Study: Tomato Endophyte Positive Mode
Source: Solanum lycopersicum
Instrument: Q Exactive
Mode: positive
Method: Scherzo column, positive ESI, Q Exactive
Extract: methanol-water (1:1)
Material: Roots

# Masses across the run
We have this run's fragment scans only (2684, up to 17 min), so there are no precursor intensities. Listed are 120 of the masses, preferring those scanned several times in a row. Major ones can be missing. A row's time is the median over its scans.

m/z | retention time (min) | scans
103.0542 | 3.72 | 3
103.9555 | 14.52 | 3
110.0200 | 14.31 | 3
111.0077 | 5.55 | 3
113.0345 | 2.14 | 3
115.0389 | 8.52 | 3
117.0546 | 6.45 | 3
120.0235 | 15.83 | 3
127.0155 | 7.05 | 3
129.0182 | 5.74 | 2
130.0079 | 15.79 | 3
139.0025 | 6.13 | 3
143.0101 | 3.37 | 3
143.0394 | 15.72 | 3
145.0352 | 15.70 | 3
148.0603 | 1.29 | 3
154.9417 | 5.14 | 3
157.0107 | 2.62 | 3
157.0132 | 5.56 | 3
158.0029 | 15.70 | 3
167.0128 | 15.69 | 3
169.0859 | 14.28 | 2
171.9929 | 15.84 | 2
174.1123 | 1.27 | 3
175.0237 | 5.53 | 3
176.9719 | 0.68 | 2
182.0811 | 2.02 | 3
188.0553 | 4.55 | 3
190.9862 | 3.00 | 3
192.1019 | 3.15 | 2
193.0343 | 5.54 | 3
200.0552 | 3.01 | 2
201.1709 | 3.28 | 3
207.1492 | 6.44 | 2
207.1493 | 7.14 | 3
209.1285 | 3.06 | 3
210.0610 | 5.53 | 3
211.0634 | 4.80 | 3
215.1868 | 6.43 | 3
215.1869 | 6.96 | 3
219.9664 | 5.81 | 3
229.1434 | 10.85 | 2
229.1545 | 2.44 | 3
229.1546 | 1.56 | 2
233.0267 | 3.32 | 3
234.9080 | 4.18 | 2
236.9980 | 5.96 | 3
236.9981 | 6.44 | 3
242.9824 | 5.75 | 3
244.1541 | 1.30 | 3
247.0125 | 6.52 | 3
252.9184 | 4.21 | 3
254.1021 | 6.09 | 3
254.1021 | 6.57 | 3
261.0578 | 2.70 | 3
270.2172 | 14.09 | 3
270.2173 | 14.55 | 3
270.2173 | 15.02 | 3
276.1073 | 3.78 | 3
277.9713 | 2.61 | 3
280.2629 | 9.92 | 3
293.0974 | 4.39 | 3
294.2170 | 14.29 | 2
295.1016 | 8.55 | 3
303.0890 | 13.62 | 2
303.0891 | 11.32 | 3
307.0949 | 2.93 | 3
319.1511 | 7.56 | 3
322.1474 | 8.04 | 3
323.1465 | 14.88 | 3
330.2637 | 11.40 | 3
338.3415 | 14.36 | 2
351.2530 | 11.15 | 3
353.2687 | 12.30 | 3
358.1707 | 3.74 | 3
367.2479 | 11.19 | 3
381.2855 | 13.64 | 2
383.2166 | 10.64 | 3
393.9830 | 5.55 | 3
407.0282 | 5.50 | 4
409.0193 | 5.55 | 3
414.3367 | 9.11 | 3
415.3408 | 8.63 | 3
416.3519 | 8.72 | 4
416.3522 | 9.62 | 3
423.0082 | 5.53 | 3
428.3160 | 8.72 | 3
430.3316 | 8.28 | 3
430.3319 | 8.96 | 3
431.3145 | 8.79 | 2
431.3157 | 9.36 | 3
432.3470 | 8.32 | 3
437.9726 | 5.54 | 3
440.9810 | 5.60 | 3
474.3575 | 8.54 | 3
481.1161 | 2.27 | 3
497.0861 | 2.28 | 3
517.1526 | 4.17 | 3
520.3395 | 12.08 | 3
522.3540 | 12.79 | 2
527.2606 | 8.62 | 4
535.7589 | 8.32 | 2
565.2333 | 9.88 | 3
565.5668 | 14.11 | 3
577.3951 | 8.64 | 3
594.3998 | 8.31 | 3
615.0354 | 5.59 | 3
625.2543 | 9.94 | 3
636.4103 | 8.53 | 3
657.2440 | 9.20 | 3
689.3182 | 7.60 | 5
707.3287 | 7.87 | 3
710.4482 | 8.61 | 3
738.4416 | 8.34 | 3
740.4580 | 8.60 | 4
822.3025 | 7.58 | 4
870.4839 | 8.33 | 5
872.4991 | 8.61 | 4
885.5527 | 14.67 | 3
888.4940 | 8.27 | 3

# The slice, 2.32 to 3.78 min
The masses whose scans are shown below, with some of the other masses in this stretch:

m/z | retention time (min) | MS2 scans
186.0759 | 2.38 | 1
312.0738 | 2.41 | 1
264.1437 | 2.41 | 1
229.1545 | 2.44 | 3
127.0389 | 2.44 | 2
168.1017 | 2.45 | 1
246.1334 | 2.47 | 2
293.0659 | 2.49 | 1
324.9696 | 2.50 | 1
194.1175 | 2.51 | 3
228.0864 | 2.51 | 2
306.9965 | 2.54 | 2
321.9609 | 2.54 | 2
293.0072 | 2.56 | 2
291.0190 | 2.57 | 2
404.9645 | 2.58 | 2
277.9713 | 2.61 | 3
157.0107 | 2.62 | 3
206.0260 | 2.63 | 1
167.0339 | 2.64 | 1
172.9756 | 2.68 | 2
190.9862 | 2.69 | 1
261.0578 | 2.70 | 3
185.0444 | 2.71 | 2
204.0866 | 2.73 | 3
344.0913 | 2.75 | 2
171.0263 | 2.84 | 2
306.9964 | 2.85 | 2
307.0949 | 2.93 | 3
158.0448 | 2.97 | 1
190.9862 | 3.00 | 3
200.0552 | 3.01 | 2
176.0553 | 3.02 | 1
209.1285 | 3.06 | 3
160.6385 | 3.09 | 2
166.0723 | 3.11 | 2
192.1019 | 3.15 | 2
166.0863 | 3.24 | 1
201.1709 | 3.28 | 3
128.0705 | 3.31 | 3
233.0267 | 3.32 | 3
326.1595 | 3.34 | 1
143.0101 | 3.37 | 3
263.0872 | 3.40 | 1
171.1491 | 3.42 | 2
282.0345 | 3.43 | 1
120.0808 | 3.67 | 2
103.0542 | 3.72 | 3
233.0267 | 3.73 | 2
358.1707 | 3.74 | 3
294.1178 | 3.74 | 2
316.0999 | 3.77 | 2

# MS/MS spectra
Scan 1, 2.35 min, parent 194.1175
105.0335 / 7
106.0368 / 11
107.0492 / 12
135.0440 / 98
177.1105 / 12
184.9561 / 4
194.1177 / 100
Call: Composition C11H16NO2+; not identified further. (p = 1.00).
Annotated peaks:
- 194.1177 C11H16NO2+ precursor
- 135.0440 C8H7O2+ (loss of C3H9N)
- 107.0492 C7H7O+ (loss of C4H9NO)
- 105.0335 C7H5O+ (loss of C4H11NO)

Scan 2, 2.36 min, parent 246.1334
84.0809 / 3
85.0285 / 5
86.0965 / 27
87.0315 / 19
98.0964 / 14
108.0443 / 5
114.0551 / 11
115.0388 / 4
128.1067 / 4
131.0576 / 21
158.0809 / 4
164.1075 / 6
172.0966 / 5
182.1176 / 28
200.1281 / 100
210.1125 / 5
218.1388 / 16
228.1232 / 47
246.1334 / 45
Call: Composition C11H20NO5+; not identified further. (p = 1.00).
Annotated peaks:
- 246.1334 C11H20NO5+ precursor
- 228.1232 C11H18NO4+ (loss of H2O)
- 218.1388 C10H20NO4+ (loss of CO)
- 210.1125 C11H16NO3+ (loss of 2 H2O)
- 200.1281 C10H18NO3+ (loss of CH2O2)
- 182.1176 C10H16NO2+ (loss of CH2O2 + H2O)
- 172.0966 C8H14NO3+ (loss of C3H6O2)
- 164.1075 C10H14NO+
- 158.0809 C7H12NO3+ (loss of C4H8O2)
- 128.1067 C7H14NO+ (loss of C4H6O4)
- 114.0551 C5H8NO2+ (loss of C6H12O3)
- 108.0443 C6H6NO+
- 98.0964 C6H12N+ (loss of C5H8O5)
- 86.0965 C5H12N+ (loss of C6H8O5)
- 85.0285 C4H5O2+ (loss of C7H15NO3)

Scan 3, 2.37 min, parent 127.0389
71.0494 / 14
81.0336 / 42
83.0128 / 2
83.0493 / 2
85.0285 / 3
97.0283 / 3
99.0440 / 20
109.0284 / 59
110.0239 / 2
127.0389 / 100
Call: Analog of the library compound (Cc1cc(O)c(C)o1); mass difference +13.9793, +O -H2. 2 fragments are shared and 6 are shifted. So [M+H]+ of C6H6O3. Probably CH2 oxidized to a carbonyl; the site is not known. The scaffold is a hypothesis.
Annotated peaks:
- 127.0389 C6H7O3+ precursor
- 109.0284 C6H5O2+ (loss of H2O)
- 99.0440 C5H7O2+ (loss of CO)
- 85.0285 C4H5O2+ (loss of C2H2O)
- 83.0128 C4H3O2+ (loss of C2H4O)
- 81.0336 C5H5O+ (loss of CH2O2)
- 71.0494 C4H7O+ (loss of C2O2)

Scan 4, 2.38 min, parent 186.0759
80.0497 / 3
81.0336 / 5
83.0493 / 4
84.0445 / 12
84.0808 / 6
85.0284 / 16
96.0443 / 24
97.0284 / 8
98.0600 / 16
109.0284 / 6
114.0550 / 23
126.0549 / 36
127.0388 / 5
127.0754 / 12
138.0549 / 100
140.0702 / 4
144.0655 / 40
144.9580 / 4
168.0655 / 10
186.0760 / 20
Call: Composition C8H12NO4+; not identified further. (p = 1.00). Likely class: Organooxygen compounds.
Annotated peaks:
- 186.0760 C8H12NO4+ precursor
- 168.0655 C8H10NO3+ (loss of H2O)
- 144.0655 C6H10NO3+ (loss of C2H2O)
- 138.0549 C7H8NO2+ (loss of CH4O2)
- 127.0754 C7H11O2+ (loss of CHNO2)
- 127.0388 C6H7O3+ (loss of C2H5NO)
- 126.0549 C6H8NO2+ (loss of C2H4O2)
- 114.0550 C5H8NO2+ (loss of C3H4O2)
- 109.0284 C6H5O2+ (loss of C2H7NO2)
- 98.0600 C5H8NO+ (loss of C3H4O3)
- 97.0284 C5H5O2+ (loss of C3H7NO2)
- 96.0443 C5H6NO+ (loss of C3H6O3)
- 85.0284 C4H5O2+ (loss of C4H7NO2)
- 84.0808 C5H10N+ (loss of C3H2O4)
- 84.0445 C4H6NO+ (loss of C4H6O3)
- 81.0336 C5H5O+ (loss of C3H7NO3)

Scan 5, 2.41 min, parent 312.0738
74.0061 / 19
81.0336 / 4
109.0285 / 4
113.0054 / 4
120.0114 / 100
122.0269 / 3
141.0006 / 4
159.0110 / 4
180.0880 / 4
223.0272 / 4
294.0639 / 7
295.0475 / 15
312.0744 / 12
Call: Precursor ion composition C10H18NO8S+; no structure assigned.
Annotated peaks:
- 312.0744 C10H18NO8S+ precursor
- 295.0475 C10H15O8S+ (loss of NH3)
- 294.0639 C10H16NO7S+ (loss of H2O)
- 223.0272 C7H11O6S+ (loss of C3H7NO2)
- 159.0110 C6H7O3S+ (loss of C4H11NO5)
- 120.0114 C3H6NO2S+ (loss of C7H12O6)
- 109.0285 C6H5O2+
- 74.0061 C2H4NS+

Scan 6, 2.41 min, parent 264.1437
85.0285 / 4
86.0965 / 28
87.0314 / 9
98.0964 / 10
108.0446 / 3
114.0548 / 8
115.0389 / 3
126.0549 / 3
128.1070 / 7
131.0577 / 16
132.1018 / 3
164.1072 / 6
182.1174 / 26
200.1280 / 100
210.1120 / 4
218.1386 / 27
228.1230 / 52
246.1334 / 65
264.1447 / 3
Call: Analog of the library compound (CC(C)CC(NC(C=O)C(O)C(O)C(O)CO)C(=O)O); mass difference -30.0106, -CH2O. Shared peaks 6, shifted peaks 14. So [M+H]+ of C11H21NO6. The scaffold is a hypothesis.
Annotated peaks:
- 264.1447 C11H22NO6+ precursor
- 246.1334 C11H20NO5+ (loss of H2O)
- 228.1230 C11H18NO4+ (loss of 2 H2O)
- 218.1386 C10H20NO4+ (loss of CH2O2)
- 210.1120 C11H16NO3+ (loss of 3 H2O)
- 200.1280 C10H18NO3+ (loss of CH2O2 + H2O)
- 182.1174 C10H16NO2+
- 164.1072 C10H14NO+
- 132.1018 C6H14NO2+ (loss of C5H8O4)
- 128.1070 C7H14NO+ (loss of C4H8O5)
- 126.0549 C6H8NO2+
- 114.0548 C5H8NO2+ (loss of C6H14O4)
- 98.0964 C6H12N+ (loss of C5H10O6)
- 86.0965 C5H12N+ (loss of C6H10O6)
- 85.0285 C4H5O2+ (loss of C7H17NO4)

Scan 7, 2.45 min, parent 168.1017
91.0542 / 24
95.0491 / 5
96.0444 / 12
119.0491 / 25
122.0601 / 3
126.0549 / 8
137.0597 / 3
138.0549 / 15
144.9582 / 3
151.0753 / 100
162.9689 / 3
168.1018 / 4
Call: Ion C9H14NO2+, likely [M+H]+ of C9H13NO2; structure open. (p = 0.97). Likely class: Phenols.
Annotated peaks:
- 168.1018 C9H14NO2+ precursor
- 151.0753 C9H11O2+ (loss of NH3)
- 138.0549 C7H8NO2+ (loss of C2H6)
- 126.0549 C6H8NO2+ (loss of C3H6)
- 119.0491 C8H7O+
- 96.0444 C5H6NO+ (loss of C4H8O)
- 95.0491 C6H7O+ (loss of C3H7NO)
- 91.0542 C7H7+ (loss of C2H7NO2)
Possible structures for C9H13NO2 [M+H]+ (probability):
- 5-(2-Aminoethyl)-2-methoxyphenol, COc1ccc(CCN)cc1O: 44%
- 3-methoxytyramine, COc1cc(CCN)ccc1O: 6%
- none of these: 50%

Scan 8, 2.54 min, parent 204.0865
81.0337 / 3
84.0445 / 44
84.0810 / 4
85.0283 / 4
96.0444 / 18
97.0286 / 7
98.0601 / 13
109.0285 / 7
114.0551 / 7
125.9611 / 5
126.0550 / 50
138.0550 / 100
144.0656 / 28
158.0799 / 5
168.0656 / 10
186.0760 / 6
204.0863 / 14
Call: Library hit: N-acetylglucosamine; C8H15NO6; [M+H-H2O]+; CC(=O)NC1C(O)OC(CO)C(O)C1O. Could also be N-Acetyl-D-Mannosamine (CC(=O)NC(C=O)C(O)C(O)C(O)CO). (Organic oxygen compounds / Organooxygen compounds).
Annotated peaks:
- 204.0863 C8H14NO5+ precursor
- 186.0760 C8H12NO4+ (loss of H2O)
- 168.0656 C8H10NO3+ (loss of 2 H2O)
- 144.0656 C6H10NO3+ (loss of C2H4O2)
- 138.0550 C7H8NO2+
- 126.0550 C6H8NO2+ (loss of C2H6O3)
- 114.0551 C5H8NO2+ (loss of C3H6O3)
- 109.0285 C6H5O2+
- 98.0601 C5H8NO+ (loss of C3H6O4)
- 97.0286 C5H5O2+ (loss of C3H9NO3)
- 96.0444 C5H6NO+ (loss of C3H8O4)
- 85.0283 C4H5O2+ (loss of C4H9NO3)
- 84.0810 C5H10N+ (loss of C3H4O5)
- 84.0445 C4H6NO+ (loss of C4H8O4)
- 81.0337 C5H5O+ (loss of C3H9NO4)

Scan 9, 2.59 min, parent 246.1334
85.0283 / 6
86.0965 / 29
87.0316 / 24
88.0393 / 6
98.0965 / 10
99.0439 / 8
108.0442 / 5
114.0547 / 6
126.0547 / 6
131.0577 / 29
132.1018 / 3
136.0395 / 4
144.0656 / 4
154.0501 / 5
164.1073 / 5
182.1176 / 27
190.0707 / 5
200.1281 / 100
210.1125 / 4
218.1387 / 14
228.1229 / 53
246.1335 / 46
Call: Elutes with scan 6, and the two masses fit one molecule, C11H21NO6, as [M+H]+ there and [M+H-H2O]+ here. So this ion is probably C11H20NO5+.
Annotated peaks:
- 246.1335 C11H20NO5+ precursor
- 228.1229 C11H18NO4+ (loss of H2O)
- 218.1387 C10H20NO4+ (loss of CO)
- 210.1125 C11H16NO3+ (loss of 2 H2O)
- 200.1281 C10H18NO3+ (loss of CH2O2)
- 190.0707 C7H12NO5+ (loss of C4H8)
- 182.1176 C10H16NO2+ (loss of CH2O2 + H2O)
- 164.1073 C10H14NO+
- 144.0656 C6H10NO3+ (loss of C5H10O2)
- 126.0547 C6H8NO2+ (loss of C5H12O3)
- 114.0547 C5H8NO2+ (loss of C6H12O3)
- 108.0442 C6H6NO+
- 99.0439 C5H7O2+ (loss of C6H13NO3)
- 98.0965 C6H12N+ (loss of C5H8O5)
- 88.0393 C3H6NO2+ (loss of C8H14O3)
- 86.0965 C5H12N+ (loss of C6H8O5)
- 85.0283 C4H5O2+ (loss of C7H15NO3)

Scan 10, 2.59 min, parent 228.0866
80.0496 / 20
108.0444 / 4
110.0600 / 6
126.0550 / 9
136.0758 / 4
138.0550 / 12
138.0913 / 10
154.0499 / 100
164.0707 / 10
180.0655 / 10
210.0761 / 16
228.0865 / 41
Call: Composition C10H14NO5+; not identified further. (p = 0.99).
Annotated peaks:
- 228.0865 C10H14NO5+ precursor
- 210.0761 C10H12NO4+ (loss of H2O)
- 180.0655 C9H10NO3+ (loss of CH4O2)
- 164.0707 C9H10NO2+ (loss of CH2O2 + H2O)
- 154.0499 C7H8NO3+ (loss of C3H6O2)
- 138.0913 C8H12NO+ (loss of C2H2O4)
- 138.0550 C7H8NO2+ (loss of C3H6O3)
- 136.0758 C8H10NO+ (loss of C2H4O4)
- 126.0550 C6H8NO2+ (loss of C4H6O3)
- 110.0600 C6H8NO+ (loss of C4H6O4)
- 80.0496 C5H6N+ (loss of C5H8O5)

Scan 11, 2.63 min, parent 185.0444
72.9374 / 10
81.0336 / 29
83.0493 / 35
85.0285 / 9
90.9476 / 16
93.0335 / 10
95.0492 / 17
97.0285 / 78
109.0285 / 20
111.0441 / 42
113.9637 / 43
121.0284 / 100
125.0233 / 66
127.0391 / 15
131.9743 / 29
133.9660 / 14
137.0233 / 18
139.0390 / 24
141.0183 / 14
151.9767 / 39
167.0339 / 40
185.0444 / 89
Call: Composition C8H9O5+; not identified further. (p = 0.99).
Annotated peaks:
- 185.0444 C8H9O5+ precursor
- 167.0339 C8H7O4+ (loss of H2O)
- 141.0183 C6H5O4+ (loss of C2H4O)
- 139.0390 C7H7O3+ (loss of CH2O2)
- 137.0233 C7H5O3+ (loss of CH4O2)
- 127.0391 C6H7O3+ (loss of C2H2O2)
- 125.0233 C6H5O3+ (loss of C2H4O2)
- 121.0284 C7H5O2+ (loss of CH2O2 + H2O)
- 111.0441 C6H7O2+ (loss of C2H2O3)
- 109.0285 C6H5O2+ (loss of C2H4O3)
- 97.0285 C5H5O2+ (loss of C3H4O3)
- 95.0492 C6H7O+ (loss of C2H2O4)
- 93.0335 C6H5O+ (loss of C2H4O4)
- 85.0285 C4H5O2+ (loss of C4H4O3)
- 83.0493 C5H7O+ (loss of C3H2O4)
- 81.0336 C5H5O+ (loss of C3H4O4)

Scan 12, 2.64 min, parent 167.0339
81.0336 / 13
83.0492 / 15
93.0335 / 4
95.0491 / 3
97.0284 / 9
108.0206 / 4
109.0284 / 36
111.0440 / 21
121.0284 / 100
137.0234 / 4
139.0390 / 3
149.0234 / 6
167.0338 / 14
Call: Composition C8H7O4+; not identified further. (p = 0.99).
Annotated peaks:
- 167.0338 C8H7O4+ precursor
- 149.0234 C8H5O3+ (loss of H2O)
- 137.0234 C7H5O3+ (loss of CH2O)
- 121.0284 C7H5O2+ (loss of CH2O2)
- 111.0440 C6H7O2+ (loss of C2O2)
- 109.0284 C6H5O2+ (loss of C2H2O2)
- 97.0284 C5H5O2+ (loss of C3H2O2)
- 83.0492 C5H7O+ (loss of C3O3)
- 81.0336 C5H5O+ (loss of C3H2O3)

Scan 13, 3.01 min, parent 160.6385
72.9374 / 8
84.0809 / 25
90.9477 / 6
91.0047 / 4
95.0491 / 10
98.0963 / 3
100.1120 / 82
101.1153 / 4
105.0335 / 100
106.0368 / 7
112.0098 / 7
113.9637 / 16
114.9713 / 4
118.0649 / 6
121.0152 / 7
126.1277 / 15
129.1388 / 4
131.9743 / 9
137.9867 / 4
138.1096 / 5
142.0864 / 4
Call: Formula: undetermined. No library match.

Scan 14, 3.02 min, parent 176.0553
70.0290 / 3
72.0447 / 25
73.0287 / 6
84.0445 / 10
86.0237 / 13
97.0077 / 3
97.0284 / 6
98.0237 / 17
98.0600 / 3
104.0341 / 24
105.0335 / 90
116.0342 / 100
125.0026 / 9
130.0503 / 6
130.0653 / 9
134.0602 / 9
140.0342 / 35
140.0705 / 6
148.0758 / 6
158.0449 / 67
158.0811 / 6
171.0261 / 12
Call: Ion C6H10NO5+, likely [M+H]+ of C6H9NO5; structure open. (p = 0.92). Likely class: Carboxylic acids and derivatives.
Annotated peaks:
- 158.0449 C6H8NO4+ (loss of H2O)
- 140.0342 C6H6NO3+ (loss of 2 H2O)
- 130.0503 C5H8NO3+ (loss of CH2O2)
- 116.0342 C4H6NO3+ (loss of C2H4O2)
- 104.0341 C3H6NO3+ (loss of C3H4O2)
- 98.0237 C4H4NO2+ (loss of C2H6O3)
- 97.0284 C5H5O2+ (loss of CH5NO3)
- 86.0237 C3H4NO2+ (loss of C3H6O3)
- 84.0445 C4H6NO+ (loss of C2H4O4)
- 73.0287 C3H5O2+ (loss of C3H5NO3)
- 72.0447 C3H6NO+ (loss of C3H4O4)
Possible structures for C6H9NO5 [M+H]+ (probability):
- 3-(2-carboxyethylamino)-3-oxopropanoic acid, O=C(O)CCNC(=O)CC(=O)O (in silico): 14%
- 2-(2,2-dihydroxyethylimino)-3-oxobutanoic acid, CC(=O)C(=NCC(O)O)C(=O)O: 4%
- none of these: 82%

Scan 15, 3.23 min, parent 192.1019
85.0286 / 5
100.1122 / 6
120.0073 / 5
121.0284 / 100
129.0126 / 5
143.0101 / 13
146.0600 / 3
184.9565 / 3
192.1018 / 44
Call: Composition C11H14NO2+; not identified further. (p = 0.96).
Annotated peaks:
- 192.1018 C11H14NO2+ precursor
- 121.0284 C7H5O2+ (loss of C4H9N)
- 85.0286 C4H5O2+ (loss of C7H9N)

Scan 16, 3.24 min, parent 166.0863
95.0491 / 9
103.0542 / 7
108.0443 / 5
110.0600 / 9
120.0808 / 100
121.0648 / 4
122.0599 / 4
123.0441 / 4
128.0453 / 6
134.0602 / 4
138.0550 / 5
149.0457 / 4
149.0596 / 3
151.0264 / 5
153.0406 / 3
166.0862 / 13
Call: Composition C9H12NO2+; not identified further. (p = 1.00).
Annotated peaks:
- 166.0862 C9H12NO2+ precursor
- 138.0550 C7H8NO2+ (loss of C2H4)
- 134.0602 C8H8NO+ (loss of CH4O)
- 123.0441 C7H7O2+ (loss of C2H5N)
- 122.0599 C7H8NO+ (loss of C2H4O)
- 120.0808 C8H10N+ (loss of CH2O2)
- 110.0600 C6H8NO+ (loss of C3H4O)
- 108.0443 C6H6NO+ (loss of C3H6O)
- 103.0542 C8H7+ (loss of CH5NO2)
- 95.0491 C6H7O+ (loss of C3H5NO)

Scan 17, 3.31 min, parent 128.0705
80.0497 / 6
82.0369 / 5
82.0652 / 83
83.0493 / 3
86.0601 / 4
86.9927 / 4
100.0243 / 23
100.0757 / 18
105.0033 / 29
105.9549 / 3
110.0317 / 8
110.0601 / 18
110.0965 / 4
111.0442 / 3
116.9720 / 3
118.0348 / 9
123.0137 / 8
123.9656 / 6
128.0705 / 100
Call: Composition C6H10NO2+; not identified further. (p = 0.97).
Annotated peaks:
- 128.0705 C6H10NO2+ precursor
- 110.0601 C6H8NO+ (loss of H2O)
- 100.0757 C5H10NO+ (loss of CO)
- 86.0601 C4H8NO+ (loss of C2H2O)
- 82.0652 C5H8N+ (loss of CH2O2)
- 80.0497 C5H6N+ (loss of CH4O2)

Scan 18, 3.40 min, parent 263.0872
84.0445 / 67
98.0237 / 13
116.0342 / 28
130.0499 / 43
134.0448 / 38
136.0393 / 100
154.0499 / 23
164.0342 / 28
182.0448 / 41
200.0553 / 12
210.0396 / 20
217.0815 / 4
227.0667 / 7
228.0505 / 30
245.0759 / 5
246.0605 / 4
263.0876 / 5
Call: Ion C9H15N2O7+, likely [M+H]+ of C9H14N2O7; structure open. (p = 0.99). Likely class: Carboxylic acids and derivatives.
Annotated peaks:
- 263.0876 C9H15N2O7+ precursor
- 245.0759 C9H13N2O6+ (loss of H2O)
- 228.0505 C9H10NO6+ (loss of H2O + NH3)
- 227.0667 C9H11N2O5+ (loss of 2 H2O)
- 210.0396 C9H8NO5+ (loss of 2 H2O + NH3)
- 200.0553 C8H10NO5+ (loss of CH5NO2)
- 182.0448 C8H8NO4+
- 164.0342 C8H6NO3+
- 154.0499 C7H8NO3+ (loss of C2H7NO4)
- 136.0393 C7H6NO2+
- 134.0448 C4H8NO4+ (loss of C5H7NO3)
- 130.0499 C5H8NO3+ (loss of C4H7NO4)
- 116.0342 C4H6NO3+ (loss of C5H9NO4)
- 98.0237 C4H4NO2+ (loss of C5H11NO5)
- 84.0445 C4H6NO+ (loss of C5H9NO6)
Possible structures for C9H14N2O7 [M+H]+ (probability):
- NC(=O)CCC(NC(=O)C(O)CC(=O)O)C(=O)O (in silico): 16%
- NC(CCC(=O)O)C(=O)NC(CC(=O)O)C(=O)O: 7%
- none of these: 77%

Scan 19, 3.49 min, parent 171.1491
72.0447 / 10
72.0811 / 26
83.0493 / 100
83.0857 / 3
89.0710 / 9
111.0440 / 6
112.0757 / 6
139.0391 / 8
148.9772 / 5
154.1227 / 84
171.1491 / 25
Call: Ion C9H19N2O+, likely [M+H]+ of C9H18N2O; structure open. (p = 0.99).
Annotated peaks:
- 171.1491 C9H19N2O+ precursor
- 154.1227 C9H16NO+ (loss of NH3)
- 112.0757 C6H10NO+ (loss of C3H9N)
- 89.0710 C3H9N2O+ (loss of C6H10)
- 83.0493 C5H7O+ (loss of C4H12N2)
- 72.0811 C4H10N+ (loss of C5H9NO)
- 72.0447 C3H6NO+ (loss of C6H13N)
Possible structures for C9H18N2O [M+H]+ (probability):
- N-(4-aminobutyl)-3-methylbut-2-enamide, CC(C)=CC(=O)NCCCCN: 36%
- N-(4-aminobutyl)-2-methylbut-2-enamide, CC=C(C)C(=O)NCCCCN: 12%
- none of these: 52%

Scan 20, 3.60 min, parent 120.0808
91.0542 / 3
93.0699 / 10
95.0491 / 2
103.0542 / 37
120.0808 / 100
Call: Composition C8H10N+; not identified further. (p = 1.00).
Annotated peaks:
- 120.0808 C8H10N+ precursor
- 103.0542 C8H7+ (loss of NH3)
- 93.0699 C7H9+ (loss of HCN)
- 91.0542 C7H7+ (loss of CH3N)

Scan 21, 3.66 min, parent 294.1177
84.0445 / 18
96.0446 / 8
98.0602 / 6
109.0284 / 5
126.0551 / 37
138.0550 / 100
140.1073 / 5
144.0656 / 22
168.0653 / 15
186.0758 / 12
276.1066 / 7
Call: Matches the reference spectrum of N-Acetylmuramic Acid. Formula C11H19NO8, ion [M+H]+, structure CC(=O)NC1C(O)OC(CO)C(O)C1OC(C)C(=O)O. Belongs to Organic oxygen compounds / Organooxygen compounds.
Annotated peaks:
- 276.1066 C11H18NO7+ (loss of H2O)
- 186.0758 C8H12NO4+ (loss of C3H8O4)
- 168.0653 C8H10NO3+
- 144.0656 C6H10NO3+ (loss of C5H10O5)
- 138.0550 C7H8NO2+
- 126.0551 C6H8NO2+ (loss of C5H12O6)
- 109.0284 C6H5O2+
- 98.0602 C5H8NO+ (loss of C6H12O7)
- 96.0446 C5H6NO+ (loss of C6H14O7)
- 84.0445 C4H6NO+

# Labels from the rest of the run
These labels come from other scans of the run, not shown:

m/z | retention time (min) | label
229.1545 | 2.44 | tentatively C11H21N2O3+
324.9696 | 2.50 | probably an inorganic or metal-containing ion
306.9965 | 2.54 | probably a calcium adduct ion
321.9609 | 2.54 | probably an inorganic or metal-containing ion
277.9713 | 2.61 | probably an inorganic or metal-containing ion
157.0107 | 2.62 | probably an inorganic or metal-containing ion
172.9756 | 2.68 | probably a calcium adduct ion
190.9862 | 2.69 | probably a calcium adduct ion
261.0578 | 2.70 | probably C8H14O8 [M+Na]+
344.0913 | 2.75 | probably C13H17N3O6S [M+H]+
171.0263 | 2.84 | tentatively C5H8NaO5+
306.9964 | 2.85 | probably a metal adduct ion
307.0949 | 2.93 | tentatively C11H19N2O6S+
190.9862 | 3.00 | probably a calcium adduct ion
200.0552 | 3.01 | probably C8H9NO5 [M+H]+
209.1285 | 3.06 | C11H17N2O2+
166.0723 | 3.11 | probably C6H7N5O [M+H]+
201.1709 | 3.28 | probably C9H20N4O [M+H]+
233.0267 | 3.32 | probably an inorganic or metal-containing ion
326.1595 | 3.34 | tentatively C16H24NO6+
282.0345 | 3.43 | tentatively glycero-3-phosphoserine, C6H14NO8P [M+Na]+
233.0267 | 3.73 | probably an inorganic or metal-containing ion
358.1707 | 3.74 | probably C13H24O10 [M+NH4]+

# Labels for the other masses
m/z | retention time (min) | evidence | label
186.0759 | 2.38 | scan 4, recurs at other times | C8H12NO4+ (perhaps background, or a peak's tail)
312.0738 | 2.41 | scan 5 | C10H18NO8S+
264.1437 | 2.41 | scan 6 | probably C11H21NO6 [M+H]+
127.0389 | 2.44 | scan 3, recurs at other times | probably C6H6O3 [M+H]+ (perhaps background, or a peak's tail)
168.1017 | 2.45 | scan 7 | probably C9H13NO2 [M+H]+
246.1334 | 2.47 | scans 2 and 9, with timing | probably [M+H-H2O]+ of the molecule that gives 264.1437 (C11H21NO6)
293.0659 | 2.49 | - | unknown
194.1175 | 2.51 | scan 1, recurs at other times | C11H16NO2+ (perhaps background, or a peak's tail)
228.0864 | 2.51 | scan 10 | C10H14NO5+
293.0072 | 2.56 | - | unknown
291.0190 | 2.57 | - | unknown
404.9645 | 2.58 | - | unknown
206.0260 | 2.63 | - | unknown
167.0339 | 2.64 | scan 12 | C8H7O4+
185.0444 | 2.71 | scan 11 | C8H9O5+
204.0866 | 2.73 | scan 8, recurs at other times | putatively N-acetylglucosamine or an isomer, C8H15NO6 [M+H-H2O]+ (perhaps background, or a peak's tail)
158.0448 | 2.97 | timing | probably [M+H-H2O]+ of the molecule that gives 176.0553 (C6H9NO5)
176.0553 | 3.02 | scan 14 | probably C6H9NO5 [M+H]+
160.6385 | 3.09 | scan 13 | unknown
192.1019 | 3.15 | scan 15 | C11H14NO2+
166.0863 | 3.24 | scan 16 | C9H12NO2+
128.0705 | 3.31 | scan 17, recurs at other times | C6H10NO2+ (perhaps background, or a peak's tail)
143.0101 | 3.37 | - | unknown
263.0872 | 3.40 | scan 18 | probably C9H14N2O7 [M+H]+
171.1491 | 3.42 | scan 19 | probably C9H18N2O [M+H]+
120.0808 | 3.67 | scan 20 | C8H10N+
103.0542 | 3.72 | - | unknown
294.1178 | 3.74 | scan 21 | putatively N-Acetylmuramic Acid, C11H19NO8 [M+H]+
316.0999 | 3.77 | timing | probably [M+Na]+ of the molecule that gives 294.1178 (putatively N-Acetylmuramic Acid)

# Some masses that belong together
- At 2.41 min, 2 masses probably come from one molecule, C11H21NO6: 264.1437 [M+H]+ and 246.1334 [M+H-H2O]+.
- At 3.02 min, 2 masses probably come from one molecule, C6H9NO5: 176.0553 [M+H]+ and 158.0448 [M+H-H2O]+.
- At 3.74 min, 2 masses probably come from one molecule, putatively N-Acetylmuramic Acid (C11H19NO8): 294.1178 [M+H]+ and 316.0999 [M+Na]+.